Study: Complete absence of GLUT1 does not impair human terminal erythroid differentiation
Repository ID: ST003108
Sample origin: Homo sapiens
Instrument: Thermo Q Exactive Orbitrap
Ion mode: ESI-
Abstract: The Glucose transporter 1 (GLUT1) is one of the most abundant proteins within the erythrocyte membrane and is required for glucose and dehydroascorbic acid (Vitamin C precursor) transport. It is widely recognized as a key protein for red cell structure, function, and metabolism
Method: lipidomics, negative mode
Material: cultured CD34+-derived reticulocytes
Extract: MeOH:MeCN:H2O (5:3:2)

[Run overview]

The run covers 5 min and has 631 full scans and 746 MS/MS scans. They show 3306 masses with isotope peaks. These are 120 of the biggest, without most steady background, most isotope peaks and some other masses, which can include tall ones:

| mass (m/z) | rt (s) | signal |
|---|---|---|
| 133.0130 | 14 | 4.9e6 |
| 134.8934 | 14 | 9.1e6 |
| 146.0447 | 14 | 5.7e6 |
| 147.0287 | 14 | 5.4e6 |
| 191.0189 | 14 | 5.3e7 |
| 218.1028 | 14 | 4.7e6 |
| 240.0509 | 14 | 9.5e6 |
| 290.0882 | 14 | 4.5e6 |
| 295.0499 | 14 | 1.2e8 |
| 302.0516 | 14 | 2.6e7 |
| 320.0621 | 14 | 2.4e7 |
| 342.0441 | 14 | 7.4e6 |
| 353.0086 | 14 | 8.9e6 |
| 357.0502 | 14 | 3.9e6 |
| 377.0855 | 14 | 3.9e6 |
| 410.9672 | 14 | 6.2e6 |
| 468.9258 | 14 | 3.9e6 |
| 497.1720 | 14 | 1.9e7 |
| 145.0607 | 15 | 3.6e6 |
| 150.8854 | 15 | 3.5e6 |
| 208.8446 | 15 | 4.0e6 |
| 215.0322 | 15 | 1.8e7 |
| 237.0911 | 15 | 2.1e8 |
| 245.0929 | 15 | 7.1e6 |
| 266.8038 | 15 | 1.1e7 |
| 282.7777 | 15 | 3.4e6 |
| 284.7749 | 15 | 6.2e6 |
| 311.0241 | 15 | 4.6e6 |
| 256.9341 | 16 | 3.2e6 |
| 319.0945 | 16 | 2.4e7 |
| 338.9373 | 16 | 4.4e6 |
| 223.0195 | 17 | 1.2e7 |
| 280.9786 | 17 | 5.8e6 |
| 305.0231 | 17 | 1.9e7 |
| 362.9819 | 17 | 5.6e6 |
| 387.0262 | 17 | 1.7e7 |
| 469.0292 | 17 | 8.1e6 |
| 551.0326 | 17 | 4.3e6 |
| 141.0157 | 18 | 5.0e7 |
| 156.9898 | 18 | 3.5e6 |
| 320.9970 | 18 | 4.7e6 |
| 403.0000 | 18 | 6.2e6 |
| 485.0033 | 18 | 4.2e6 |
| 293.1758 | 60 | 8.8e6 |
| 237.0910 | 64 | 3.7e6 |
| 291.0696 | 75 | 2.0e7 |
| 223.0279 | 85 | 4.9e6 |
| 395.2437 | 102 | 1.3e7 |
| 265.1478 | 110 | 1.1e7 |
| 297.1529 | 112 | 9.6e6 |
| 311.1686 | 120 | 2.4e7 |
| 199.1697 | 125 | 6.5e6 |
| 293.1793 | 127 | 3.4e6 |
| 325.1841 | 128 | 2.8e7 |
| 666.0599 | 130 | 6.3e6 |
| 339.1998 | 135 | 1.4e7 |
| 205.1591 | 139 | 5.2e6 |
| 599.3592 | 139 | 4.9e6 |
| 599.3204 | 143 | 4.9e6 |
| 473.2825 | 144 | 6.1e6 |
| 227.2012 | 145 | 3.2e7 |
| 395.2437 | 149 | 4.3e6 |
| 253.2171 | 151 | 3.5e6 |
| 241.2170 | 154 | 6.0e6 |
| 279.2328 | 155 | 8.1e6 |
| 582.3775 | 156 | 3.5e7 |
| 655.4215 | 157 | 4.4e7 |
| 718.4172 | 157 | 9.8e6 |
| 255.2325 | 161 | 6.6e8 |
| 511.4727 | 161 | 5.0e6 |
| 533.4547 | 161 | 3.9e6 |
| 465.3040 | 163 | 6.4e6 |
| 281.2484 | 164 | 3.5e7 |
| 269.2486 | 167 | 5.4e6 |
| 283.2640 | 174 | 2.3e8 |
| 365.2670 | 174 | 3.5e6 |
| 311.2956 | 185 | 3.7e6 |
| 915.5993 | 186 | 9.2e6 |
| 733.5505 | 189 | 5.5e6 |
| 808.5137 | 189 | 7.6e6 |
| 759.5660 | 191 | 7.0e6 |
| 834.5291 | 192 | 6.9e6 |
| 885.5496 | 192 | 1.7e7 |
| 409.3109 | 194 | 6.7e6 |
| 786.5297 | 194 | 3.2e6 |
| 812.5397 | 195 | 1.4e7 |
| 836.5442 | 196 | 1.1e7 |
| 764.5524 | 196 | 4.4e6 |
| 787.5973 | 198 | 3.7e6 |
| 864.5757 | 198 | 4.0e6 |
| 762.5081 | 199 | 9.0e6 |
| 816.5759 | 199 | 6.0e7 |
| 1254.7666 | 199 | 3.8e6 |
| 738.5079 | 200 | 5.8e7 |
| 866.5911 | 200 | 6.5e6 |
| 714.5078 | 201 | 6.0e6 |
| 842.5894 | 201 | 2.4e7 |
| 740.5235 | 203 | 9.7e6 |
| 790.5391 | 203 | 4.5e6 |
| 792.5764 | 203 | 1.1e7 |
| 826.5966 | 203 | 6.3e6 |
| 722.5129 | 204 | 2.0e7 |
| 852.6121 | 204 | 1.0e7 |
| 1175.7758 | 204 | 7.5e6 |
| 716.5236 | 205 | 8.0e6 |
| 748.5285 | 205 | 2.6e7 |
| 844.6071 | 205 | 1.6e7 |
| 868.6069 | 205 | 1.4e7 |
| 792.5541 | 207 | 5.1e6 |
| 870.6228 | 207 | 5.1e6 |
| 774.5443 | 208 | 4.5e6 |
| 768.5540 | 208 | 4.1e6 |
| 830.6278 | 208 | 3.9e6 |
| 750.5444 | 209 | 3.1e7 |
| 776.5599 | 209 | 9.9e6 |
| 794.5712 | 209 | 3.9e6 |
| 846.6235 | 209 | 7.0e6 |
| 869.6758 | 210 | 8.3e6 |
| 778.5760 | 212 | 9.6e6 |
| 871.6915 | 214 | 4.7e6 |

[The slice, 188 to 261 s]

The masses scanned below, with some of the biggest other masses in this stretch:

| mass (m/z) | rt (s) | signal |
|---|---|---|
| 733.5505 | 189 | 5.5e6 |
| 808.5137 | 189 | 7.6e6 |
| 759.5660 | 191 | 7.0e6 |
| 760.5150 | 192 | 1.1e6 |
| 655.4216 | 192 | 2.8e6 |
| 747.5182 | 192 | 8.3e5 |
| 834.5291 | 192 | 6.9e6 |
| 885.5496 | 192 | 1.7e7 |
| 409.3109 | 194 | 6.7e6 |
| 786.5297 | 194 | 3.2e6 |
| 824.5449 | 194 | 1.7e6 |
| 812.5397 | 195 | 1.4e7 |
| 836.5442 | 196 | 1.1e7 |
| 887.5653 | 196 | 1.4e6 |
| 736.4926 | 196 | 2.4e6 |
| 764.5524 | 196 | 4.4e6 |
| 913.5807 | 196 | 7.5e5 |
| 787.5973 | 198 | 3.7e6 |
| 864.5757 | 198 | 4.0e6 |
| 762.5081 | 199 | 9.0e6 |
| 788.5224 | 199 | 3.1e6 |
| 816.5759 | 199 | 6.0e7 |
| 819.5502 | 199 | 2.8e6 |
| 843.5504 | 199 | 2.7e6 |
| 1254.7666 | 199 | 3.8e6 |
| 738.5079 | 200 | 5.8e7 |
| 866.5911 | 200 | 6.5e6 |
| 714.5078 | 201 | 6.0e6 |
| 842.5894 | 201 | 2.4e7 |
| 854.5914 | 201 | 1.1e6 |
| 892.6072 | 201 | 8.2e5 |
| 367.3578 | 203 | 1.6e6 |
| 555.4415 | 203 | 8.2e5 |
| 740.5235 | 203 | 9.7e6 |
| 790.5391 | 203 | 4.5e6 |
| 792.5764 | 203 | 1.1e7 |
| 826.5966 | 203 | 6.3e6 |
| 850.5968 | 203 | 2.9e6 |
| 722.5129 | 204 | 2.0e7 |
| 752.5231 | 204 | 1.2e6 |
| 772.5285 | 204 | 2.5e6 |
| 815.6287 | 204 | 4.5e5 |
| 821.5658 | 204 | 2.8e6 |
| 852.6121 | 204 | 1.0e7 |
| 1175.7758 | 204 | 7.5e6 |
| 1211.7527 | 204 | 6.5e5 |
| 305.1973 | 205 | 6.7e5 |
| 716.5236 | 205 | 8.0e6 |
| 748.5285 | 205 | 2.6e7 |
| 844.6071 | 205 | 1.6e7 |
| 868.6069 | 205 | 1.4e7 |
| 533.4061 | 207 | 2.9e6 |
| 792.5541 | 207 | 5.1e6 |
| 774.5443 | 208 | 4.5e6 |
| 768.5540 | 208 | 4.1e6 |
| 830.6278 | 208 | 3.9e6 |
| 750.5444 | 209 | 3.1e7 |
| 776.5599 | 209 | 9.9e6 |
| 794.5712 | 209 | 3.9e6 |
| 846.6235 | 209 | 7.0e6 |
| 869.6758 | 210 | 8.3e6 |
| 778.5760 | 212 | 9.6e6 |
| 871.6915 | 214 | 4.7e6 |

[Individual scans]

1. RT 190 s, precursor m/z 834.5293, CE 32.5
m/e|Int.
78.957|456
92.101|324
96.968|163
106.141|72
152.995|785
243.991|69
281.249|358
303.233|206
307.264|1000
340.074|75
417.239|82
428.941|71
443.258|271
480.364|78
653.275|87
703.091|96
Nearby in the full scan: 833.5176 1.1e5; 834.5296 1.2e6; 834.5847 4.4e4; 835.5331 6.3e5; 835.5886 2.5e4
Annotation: Ion C46H77NO10P-, likely [M-H]- of C46H78NO10P; structure open. Likely class: Glycerophospholipids.
Assigned peaks: 152.995: C3H6O5P-; 303.233: C20H31O2-; 307.264: C20H35O2-; 340.074: C18H15NO4P-; 417.239: C21H38O6P-; 443.258: C30H35O3-

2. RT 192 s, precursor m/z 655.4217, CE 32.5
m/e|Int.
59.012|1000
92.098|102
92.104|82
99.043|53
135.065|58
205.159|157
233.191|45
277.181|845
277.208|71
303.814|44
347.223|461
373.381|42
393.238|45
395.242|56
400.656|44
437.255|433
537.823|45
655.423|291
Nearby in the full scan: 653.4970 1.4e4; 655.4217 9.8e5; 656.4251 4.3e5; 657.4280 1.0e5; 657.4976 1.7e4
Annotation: Ion formula C39H59O8-; adduct and structure open.

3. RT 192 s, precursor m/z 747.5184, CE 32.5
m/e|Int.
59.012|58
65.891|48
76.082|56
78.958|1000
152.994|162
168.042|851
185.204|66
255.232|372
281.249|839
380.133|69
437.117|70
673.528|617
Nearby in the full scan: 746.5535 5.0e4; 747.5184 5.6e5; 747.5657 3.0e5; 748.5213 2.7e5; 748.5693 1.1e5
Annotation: phosphatidylglycerol (or its isomer BMP); PG 16:0_18:1; C40H77O10P; [M-H]-.
Assigned peaks: 168.042: C8H8O4-•; 255.232: C16H31O2-; 281.249: C18H33O2-

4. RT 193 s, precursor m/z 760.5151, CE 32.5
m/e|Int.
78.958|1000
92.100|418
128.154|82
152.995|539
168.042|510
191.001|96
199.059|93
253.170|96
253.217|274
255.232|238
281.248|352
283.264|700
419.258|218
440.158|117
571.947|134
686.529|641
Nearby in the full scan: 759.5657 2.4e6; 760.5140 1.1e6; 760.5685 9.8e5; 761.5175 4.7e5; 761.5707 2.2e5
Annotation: Ion formula probably C40H75NO10P-.

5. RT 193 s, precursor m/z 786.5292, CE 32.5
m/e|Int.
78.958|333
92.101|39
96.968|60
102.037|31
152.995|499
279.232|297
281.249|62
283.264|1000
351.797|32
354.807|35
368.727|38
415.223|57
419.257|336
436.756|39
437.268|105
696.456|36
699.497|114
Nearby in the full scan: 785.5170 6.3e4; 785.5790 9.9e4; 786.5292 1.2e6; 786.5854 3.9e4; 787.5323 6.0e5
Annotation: [M-H]- of PS 18:0_18:2, C42H78NO10P (rule-based lipid annotation).
Assigned peaks: 152.995: C3H6O5P-; 279.232: C18H31O2-; 415.223: C21H36O6P-; 419.257: C28H35O3-; 437.268: C24H40NO4P-•

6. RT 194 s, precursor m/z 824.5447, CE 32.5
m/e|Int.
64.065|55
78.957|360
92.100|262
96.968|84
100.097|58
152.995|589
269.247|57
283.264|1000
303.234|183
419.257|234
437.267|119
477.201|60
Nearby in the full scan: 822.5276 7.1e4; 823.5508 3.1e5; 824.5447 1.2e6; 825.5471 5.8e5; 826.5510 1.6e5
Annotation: Lipid PS 39:4 (C45H80NO10P, [M-H]-); chains and positions are not fixed.
Assigned peaks: 152.995: C3H6O5P-; 269.247: C17H33O2-; 283.264: C18H35O2-

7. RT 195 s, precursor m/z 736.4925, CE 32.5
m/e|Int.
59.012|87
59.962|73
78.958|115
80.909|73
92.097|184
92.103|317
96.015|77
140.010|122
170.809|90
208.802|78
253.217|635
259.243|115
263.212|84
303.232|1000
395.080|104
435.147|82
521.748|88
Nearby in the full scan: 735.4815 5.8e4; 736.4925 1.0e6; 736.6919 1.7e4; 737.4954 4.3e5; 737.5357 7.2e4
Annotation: The fragments point to phosphatidylethanolamine: PE 16:1_20:4, C41H72NO8P, [M-H]-.
Assigned peaks: 253.217: C16H29O2-; 303.232: C20H31O2-

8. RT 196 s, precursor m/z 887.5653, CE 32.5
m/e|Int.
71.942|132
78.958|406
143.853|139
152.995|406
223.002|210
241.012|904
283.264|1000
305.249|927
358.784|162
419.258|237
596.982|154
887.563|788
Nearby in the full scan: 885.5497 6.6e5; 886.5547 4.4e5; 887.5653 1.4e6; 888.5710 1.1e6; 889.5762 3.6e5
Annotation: PI 18:0_20:3, C47H85O13P, [M-H]-; phosphatidylinositol by its class-specific fragments.
Assigned peaks: 152.995: C3H6O5P-; 223.002: C6H8O7P-; 241.012: C6H10O8P-; 283.264: C18H35O2-; 305.249: C20H33O2-; 419.258: C28H35O3-; 887.563: precursor

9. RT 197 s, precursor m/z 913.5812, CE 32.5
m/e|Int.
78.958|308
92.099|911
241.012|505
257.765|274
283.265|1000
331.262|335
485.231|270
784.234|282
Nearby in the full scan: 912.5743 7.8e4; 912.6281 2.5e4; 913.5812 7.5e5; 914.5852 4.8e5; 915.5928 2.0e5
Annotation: Lipid: PI 18:0_22:4 (C49H87O13P, [M-H]-).
Assigned peaks: 241.012: C6H10O8P-; 331.262: C22H35O2-

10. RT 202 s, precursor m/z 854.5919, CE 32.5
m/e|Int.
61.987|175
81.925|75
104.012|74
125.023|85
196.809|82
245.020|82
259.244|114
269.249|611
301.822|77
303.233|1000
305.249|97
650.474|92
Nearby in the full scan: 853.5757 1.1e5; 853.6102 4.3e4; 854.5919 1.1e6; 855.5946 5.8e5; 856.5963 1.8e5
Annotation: Ion formula C47H85NO10P-; adduct and structure open. Likely class: Glycerophospholipids.
Assigned peaks: 125.023: C6H5O3-; 245.020: C9H10O6P-; 303.233: C20H31O2-; 650.474: C34H69NO8P-

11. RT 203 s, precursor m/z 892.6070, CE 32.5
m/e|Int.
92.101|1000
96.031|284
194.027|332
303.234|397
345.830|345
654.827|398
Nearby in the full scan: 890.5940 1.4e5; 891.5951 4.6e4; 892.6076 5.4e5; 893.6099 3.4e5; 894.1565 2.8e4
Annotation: Ion formula probably C50H87NO10P-. Much of the strong signal is not assigned to this ion.

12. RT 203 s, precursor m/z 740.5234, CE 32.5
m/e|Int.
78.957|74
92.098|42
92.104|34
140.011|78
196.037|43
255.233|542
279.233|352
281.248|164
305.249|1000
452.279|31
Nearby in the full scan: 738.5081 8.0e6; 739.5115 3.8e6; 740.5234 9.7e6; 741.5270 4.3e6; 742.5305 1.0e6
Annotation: Fragments are those of a phosphatidylethanolamine. Mass fits PE 16:0_20:3, C41H76NO8P, as [M-H]-.
Assigned peaks: 140.011: C2H7NO4P-; 196.037: C5H11NO5P-; 255.233: C16H31O2-; 279.233: C18H31O2-; 281.248: C18H33O2-; 305.249: C20H33O2-

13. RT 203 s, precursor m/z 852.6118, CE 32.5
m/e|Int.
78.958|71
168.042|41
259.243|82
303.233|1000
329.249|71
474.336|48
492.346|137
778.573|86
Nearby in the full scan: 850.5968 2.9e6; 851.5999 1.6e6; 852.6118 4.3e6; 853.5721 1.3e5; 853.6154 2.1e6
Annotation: Tentatively the lipid PC O-38:5 (C46H84NO7P, [M+CH3COO]-).
Assigned peaks: 168.042: C4H11NO4P-; 259.243: C19H31-; 303.233: C20H31O2-; 492.346: C25H51NO6P-; 778.573: C45H81NO7P- (loss of C3H6O2)

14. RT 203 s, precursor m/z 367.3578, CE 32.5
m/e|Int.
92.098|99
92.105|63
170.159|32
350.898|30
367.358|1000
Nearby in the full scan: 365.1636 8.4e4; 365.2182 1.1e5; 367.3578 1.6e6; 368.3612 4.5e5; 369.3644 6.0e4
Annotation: Ion formula probably C24H47O2-.

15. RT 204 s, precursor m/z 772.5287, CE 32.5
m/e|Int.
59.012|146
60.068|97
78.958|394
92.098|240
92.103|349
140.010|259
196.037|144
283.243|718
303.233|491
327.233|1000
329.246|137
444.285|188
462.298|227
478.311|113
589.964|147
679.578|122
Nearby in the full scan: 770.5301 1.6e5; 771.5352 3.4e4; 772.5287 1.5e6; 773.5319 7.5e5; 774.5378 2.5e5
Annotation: Likely the lipid PE 40:6 (C45H78NO8P, [M-H-H2O]-). This ion alone may not settle the call.
Assigned peaks: 140.010: C6H4O4-•; 196.037: C5H11NO5P-; 283.243: C21H31-; 303.233: C20H31O2-; 444.285: C23H43NO5P-; 462.298: C23H45NO6P-

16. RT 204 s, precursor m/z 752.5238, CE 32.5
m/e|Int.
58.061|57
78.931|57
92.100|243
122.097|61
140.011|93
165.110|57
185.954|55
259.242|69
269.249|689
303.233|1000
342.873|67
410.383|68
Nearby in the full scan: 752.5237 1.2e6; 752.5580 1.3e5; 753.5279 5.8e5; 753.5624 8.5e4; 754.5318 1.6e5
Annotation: The fragments point to phosphatidylethanolamine: PE 17:0_20:4, C42H76NO8P, [M-H]-.
Assigned peaks: 122.097: C8H12N-; 140.011: C2H7NO4P-; 259.242: C19H31-

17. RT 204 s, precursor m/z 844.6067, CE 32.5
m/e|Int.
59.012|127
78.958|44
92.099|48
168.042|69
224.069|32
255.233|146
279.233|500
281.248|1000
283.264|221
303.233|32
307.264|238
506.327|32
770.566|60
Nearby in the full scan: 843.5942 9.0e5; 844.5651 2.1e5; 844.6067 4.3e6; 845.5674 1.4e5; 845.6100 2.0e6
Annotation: PC 18:1_18:1, C44H84NO8P, [M+CH3COO]-; phosphatidylcholine by its class-specific fragments.
Assigned peaks: 168.042: C4H11NO4P-; 255.233: C16H31O2-; 279.233: C18H31O2-; 281.248: C18H33O2-; 283.264: C18H35O2-; 307.264: C20H35O2-; 770.566: C43H81NO8P- (loss of C3H6O2)

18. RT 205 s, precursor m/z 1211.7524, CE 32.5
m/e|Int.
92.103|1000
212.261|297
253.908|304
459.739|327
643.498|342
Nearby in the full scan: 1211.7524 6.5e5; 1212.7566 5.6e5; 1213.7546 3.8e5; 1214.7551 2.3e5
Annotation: Ion formula probably C73H108ClO12-. This ion alone may not settle the call. Much of the strong signal is not assigned to this ion.

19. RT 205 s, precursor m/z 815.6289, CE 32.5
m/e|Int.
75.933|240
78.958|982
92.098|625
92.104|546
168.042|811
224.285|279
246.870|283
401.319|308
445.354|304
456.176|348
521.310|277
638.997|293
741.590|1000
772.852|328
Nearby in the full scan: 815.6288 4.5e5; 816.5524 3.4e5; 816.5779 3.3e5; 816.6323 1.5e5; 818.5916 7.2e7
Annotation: Ion C45H88N2O8P-, likely [M+CH3COO]- of C43H85N2O6P; structure open. Much of the strong signal is not assigned to this ion.

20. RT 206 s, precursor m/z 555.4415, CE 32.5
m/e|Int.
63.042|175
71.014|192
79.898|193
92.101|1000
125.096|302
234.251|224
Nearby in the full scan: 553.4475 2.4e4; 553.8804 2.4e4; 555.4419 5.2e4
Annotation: Ion formula probably C36H59O4-. Much of the strong signal is not assigned to this ion.

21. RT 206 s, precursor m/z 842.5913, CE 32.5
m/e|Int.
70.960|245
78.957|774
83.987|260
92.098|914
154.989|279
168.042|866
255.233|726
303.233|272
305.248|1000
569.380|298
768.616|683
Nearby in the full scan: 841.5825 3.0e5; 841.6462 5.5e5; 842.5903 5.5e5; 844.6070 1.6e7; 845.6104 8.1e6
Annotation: Ion formula probably C46H85NO10P-.

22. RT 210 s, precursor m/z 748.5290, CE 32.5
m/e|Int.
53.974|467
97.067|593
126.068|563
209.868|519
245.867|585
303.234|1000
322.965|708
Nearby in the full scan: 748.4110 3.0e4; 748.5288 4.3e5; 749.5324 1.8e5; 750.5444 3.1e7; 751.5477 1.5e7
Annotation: Ion formula probably C41H76NNaO7P-. This ion alone may not settle the call. Much of the strong signal is not assigned to this ion.

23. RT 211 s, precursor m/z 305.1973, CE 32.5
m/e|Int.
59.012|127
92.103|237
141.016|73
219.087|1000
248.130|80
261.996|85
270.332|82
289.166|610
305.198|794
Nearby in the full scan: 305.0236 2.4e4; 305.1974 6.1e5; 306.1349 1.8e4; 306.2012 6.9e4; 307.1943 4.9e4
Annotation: Formula candidates: C16H25N4O2- 0.17. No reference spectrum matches.

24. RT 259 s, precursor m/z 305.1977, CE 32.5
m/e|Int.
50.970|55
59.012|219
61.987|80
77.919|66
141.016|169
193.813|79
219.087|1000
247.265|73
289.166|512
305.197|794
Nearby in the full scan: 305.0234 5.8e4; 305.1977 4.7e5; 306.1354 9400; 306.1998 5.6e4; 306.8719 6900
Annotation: Formula candidates: C15H29O6- 0.42. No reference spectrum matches.

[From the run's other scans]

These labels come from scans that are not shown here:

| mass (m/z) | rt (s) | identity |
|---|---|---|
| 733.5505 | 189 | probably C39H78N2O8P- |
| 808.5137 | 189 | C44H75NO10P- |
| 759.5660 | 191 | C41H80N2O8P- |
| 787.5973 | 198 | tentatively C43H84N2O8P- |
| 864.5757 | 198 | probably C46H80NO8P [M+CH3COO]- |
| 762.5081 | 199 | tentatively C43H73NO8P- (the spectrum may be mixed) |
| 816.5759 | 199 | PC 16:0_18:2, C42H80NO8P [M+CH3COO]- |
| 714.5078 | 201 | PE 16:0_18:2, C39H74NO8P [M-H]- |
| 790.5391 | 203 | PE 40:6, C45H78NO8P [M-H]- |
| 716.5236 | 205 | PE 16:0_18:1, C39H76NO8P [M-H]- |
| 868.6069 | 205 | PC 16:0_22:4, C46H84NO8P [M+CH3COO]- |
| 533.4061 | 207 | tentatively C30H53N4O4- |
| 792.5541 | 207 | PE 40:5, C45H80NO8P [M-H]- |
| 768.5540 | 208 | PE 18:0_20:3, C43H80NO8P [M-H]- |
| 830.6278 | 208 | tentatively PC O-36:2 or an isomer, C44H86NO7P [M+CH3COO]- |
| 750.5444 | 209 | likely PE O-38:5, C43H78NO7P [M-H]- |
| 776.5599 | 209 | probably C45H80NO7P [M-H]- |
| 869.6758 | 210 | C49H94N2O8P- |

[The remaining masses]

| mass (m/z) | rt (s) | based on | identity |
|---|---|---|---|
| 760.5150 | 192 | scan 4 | tentatively C40H75NO10P- |
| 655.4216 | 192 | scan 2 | probably C39H59O8- |
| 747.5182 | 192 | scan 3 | PG 16:0_18:1 or its isomer BMP, C40H77O10P [M-H]- |
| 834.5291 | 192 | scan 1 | probably C46H78NO10P [M-H]- |
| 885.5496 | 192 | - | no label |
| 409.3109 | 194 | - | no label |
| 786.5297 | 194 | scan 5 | PS 18:0_18:2, C42H78NO10P [M-H]- |
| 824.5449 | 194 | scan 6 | PS 39:4, C45H80NO10P [M-H]- |
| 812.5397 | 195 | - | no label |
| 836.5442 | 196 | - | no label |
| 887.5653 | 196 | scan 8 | PI 18:0_20:3, C47H85O13P [M-H]- |
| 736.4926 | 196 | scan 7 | PE 16:1_20:4, C41H72NO8P [M-H]- |
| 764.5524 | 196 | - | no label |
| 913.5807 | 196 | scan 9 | PI 18:0_22:4, C49H87O13P [M-H]- |
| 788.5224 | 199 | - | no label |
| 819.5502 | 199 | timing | probably [M+NO3]- of the molecule that gives 816.5759 (PC 16:0_18:2) |
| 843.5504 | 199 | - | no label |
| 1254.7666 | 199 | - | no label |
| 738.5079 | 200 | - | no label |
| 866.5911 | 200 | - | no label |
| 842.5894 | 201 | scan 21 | tentatively C46H85NO10P- |
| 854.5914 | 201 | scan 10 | C47H85NO10P- |
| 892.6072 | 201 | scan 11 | tentatively C50H87NO10P- (the spectrum may be mixed) |
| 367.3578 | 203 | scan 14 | tentatively C24H47O2- |
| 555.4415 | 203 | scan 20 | tentatively C36H59O4- (the spectrum may be mixed) |
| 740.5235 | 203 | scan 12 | PE 16:0_20:3, C41H76NO8P [M-H]- |
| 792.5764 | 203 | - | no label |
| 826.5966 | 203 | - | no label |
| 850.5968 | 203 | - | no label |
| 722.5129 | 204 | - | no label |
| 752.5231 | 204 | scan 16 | PE 17:0_20:4, C42H76NO8P [M-H]- |
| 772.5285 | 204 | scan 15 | likely PE 40:6, C45H78NO8P [M-H-H2O]- |
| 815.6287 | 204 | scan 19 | probably C43H85N2O6P [M+CH3COO]- (the spectrum may be mixed) |
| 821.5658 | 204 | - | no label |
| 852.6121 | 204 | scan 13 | tentatively PC O-38:5, C46H84NO7P [M+CH3COO]- |
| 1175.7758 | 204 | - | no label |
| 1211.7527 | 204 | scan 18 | tentatively C73H108ClO12- (the spectrum may be mixed) |
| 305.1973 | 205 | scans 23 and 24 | no label |
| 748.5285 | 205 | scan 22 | tentatively C41H76NNaO7P- (the spectrum may be mixed) |
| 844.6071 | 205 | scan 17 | PC 18:1_18:1, C44H84NO8P [M+CH3COO]- |
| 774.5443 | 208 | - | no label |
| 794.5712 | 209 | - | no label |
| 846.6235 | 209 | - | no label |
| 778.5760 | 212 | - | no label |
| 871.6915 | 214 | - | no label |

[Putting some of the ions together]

- At 199 s, 2 masses probably come from one molecule, PC 16:0_18:2 (C42H80NO8P): 816.5759 [M+CH3COO]- and 819.5502 [M+NO3]-.